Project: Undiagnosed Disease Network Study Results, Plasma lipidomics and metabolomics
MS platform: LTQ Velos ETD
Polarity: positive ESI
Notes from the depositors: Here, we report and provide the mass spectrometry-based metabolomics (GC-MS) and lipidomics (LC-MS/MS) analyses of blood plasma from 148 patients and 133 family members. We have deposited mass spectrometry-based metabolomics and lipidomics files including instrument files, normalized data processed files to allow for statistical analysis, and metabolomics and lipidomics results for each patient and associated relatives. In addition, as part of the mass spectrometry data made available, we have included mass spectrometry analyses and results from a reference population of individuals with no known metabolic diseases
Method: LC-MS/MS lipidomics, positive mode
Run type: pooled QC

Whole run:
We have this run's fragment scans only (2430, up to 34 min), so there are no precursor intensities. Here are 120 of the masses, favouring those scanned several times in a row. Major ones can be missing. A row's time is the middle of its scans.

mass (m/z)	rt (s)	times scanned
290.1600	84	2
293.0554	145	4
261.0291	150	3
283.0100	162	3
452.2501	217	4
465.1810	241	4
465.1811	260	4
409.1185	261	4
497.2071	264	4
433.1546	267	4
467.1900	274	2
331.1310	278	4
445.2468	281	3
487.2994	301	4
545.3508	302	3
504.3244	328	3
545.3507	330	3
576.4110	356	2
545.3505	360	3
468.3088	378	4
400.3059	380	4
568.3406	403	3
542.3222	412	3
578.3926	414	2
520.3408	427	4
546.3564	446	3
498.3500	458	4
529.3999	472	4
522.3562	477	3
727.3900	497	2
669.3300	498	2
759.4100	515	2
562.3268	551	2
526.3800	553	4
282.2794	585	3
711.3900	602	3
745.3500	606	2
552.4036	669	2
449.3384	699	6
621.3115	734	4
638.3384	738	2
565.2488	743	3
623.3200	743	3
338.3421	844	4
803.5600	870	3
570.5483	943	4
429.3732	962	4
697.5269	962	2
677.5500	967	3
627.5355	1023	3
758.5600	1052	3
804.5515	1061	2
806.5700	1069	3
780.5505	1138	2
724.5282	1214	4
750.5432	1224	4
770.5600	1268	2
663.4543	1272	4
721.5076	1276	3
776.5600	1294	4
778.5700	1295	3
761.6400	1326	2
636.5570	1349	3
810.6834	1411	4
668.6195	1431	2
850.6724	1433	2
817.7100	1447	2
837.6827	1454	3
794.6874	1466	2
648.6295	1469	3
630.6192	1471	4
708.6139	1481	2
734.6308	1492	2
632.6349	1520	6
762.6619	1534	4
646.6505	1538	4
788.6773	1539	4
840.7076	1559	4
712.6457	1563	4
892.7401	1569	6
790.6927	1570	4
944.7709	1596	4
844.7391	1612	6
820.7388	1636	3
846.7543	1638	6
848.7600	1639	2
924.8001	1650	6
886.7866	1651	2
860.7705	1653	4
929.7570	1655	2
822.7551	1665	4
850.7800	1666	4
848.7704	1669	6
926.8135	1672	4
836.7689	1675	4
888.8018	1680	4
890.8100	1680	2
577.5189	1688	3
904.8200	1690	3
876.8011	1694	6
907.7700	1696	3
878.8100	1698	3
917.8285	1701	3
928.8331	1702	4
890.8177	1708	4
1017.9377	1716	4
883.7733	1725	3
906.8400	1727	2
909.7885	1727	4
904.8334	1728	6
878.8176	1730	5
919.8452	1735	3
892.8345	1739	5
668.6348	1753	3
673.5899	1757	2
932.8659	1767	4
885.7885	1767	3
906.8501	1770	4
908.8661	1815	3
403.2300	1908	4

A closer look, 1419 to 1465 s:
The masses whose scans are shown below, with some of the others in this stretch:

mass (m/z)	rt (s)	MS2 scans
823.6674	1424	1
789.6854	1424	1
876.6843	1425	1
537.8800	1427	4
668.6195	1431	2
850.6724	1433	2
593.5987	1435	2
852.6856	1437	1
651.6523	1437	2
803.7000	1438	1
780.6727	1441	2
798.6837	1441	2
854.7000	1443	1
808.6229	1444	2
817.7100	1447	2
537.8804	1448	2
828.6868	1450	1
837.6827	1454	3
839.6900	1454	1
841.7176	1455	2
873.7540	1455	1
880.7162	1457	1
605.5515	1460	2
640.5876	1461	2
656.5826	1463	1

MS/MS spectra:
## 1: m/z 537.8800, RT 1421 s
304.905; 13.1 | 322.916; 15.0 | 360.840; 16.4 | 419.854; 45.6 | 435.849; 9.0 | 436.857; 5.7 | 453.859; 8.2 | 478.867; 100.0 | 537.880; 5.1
Likely inorganic or metal-containing ion.

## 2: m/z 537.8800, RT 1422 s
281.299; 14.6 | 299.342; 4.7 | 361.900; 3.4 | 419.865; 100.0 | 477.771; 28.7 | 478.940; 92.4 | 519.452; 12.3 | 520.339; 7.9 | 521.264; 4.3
Likely inorganic or metal-containing ion.

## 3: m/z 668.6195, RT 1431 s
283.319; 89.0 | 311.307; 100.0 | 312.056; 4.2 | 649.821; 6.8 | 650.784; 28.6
The ion is C41H82NO5+. A better scan would help confirm this. Much of the strong signal is not assigned to this ion.

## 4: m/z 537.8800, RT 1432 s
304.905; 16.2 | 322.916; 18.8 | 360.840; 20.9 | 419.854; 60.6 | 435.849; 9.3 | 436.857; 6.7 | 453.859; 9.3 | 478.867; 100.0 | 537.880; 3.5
Likely inorganic or metal-containing ion.

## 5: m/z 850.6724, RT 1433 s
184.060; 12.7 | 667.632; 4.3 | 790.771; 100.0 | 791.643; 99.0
The ion is C50H93NO7P+. A better scan would help confirm this. Much of the strong signal is not assigned to this ion.

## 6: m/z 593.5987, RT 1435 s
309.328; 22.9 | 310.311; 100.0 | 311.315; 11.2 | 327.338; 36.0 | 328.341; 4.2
Likely CCCCCCCCCCCCCCCCCC(=O)NCCNC(=O)CCCCCCCCCCCCCCCCC or a close isomer (C38H76N2O2, [M+H]+). Likely class: Fatty Acyls.

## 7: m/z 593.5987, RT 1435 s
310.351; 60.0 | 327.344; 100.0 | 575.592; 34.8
Tentative composition C38H77N2O2+. Much of the strong signal is not assigned to this ion.

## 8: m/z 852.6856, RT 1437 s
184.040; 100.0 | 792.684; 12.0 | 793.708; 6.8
Probably PC O-42:4, C50H94NO7P, as [M+H]+. A better scan would help confirm this.

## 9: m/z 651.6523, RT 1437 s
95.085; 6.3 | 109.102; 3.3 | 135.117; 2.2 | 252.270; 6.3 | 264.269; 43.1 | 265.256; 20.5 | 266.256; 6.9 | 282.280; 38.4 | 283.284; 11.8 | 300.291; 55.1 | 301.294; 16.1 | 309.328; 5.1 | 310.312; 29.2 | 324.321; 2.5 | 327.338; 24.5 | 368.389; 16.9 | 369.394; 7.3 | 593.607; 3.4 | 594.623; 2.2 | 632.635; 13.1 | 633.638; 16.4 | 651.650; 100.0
Likely inorganic or metal-containing ion. A better scan would help confirm this.

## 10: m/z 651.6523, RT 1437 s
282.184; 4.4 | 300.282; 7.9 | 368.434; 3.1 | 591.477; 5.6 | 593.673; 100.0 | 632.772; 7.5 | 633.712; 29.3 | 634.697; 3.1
Likely inorganic or metal-containing ion. A better scan would help confirm this.

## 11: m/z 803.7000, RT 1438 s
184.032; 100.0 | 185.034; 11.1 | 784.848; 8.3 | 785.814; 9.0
Tentative composition C46H96N2O6P+. A better scan would help confirm this.

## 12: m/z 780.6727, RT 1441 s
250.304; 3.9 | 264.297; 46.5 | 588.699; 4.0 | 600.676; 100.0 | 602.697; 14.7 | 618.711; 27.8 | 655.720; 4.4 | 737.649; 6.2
The ion is C47H90NO7+. A better scan would help confirm this.

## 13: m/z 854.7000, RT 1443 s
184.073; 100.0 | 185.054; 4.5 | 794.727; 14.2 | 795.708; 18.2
[M+H]+ of PC O-42:3, C50H96NO7P (rule-based lipid annotation).

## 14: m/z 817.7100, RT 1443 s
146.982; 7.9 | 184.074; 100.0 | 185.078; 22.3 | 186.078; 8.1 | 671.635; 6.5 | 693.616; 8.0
Tentatively the lipid SM 42:1;O2 (C47H95N2O6P, [M+H]+). The selected precursor is its M+2 isotope peak.

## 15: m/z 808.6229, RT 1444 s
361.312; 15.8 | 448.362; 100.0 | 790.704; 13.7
The ion is C47H87NO7P+. A better scan would help confirm this.

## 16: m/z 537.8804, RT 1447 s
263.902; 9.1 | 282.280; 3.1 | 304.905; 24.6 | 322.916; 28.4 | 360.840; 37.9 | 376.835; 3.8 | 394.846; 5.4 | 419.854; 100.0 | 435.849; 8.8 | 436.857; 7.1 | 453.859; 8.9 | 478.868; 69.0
Likely inorganic or metal-containing ion.

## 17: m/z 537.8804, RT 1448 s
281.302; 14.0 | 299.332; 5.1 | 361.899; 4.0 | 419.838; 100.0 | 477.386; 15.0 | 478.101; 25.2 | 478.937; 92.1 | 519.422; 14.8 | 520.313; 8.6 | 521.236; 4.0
Likely inorganic or metal-containing ion. A better scan would help confirm this.

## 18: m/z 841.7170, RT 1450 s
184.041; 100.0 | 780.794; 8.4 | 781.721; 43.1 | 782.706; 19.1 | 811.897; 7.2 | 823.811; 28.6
The ion is C49H98N2O6P+. A better scan would help confirm this.

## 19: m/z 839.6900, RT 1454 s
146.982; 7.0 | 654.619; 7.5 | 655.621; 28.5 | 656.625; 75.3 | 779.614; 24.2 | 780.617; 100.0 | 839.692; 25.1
The ion is C47H95N2NaO6P+. The selected precursor is its M+2 isotope peak.

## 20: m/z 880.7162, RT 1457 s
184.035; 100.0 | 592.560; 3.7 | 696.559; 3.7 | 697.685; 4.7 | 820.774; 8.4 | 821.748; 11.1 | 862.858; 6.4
Tentative composition C52H99NO7P+. A better scan would help confirm this.

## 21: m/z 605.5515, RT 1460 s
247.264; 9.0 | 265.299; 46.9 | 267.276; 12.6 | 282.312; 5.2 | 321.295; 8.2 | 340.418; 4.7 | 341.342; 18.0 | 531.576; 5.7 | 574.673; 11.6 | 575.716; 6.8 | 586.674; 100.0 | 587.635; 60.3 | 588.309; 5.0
Tentative composition C39H73O4+. A better scan would help confirm this.

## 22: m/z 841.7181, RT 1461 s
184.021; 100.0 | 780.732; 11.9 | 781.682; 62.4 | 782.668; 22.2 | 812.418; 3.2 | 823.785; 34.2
Tentative composition C49H98N2O6P+. A better scan would help confirm this.

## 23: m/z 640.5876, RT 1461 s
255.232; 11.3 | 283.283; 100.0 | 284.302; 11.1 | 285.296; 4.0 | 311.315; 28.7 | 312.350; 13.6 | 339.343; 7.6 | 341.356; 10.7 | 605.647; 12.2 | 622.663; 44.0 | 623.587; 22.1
Tentative composition C39H78NO5+. A better scan would help confirm this.

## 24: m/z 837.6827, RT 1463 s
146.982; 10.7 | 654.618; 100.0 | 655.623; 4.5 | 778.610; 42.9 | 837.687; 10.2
Probably SM 42:1;O2, C47H95N2O6P, as [M+Na]+.

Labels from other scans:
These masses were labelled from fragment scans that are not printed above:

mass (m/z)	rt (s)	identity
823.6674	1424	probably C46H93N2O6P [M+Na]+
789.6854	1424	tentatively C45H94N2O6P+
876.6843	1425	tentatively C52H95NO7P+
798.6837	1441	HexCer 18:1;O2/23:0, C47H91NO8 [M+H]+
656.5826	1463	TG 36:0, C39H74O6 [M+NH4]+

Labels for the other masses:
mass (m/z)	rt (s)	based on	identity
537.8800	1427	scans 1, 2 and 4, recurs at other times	probably an inorganic or metal-containing ion (perhaps background, or a peak's tail)
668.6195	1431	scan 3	probably C41H82NO5+ (the spectrum may be mixed)
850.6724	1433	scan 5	probably C50H93NO7P+ (the spectrum may be mixed)
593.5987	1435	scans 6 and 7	likely CCCCCCCCCCCCCCCCCC(=O)NCCNC(=O)CCCCCCCCCCCCCCCCC or an isomer, C38H76N2O2 [M+H]+, usually a lab contaminant
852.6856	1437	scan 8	likely PC O-42:4, C50H94NO7P [M+H]+
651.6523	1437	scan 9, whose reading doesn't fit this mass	unlabelled
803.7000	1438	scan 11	tentatively C46H96N2O6P+
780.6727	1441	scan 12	probably C47H90NO7+
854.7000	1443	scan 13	PC O-42:3, C50H96NO7P [M+H]+
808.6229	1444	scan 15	probably C47H87NO7P+
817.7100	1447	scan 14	perhaps an isotope peak of C47H96N2O6P+
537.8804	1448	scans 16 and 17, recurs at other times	probably an inorganic or metal-containing ion (perhaps background, or a peak's tail)
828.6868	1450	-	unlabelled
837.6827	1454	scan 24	likely SM 42:1;O2, C47H95N2O6P [M+Na]+
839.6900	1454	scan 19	perhaps an isotope peak of C47H95N2NaO6P+
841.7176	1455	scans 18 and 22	probably C49H98N2O6P+
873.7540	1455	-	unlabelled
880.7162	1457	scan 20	tentatively C52H99NO7P+
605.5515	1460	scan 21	tentatively C39H73O4+
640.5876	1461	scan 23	tentatively C39H78NO5+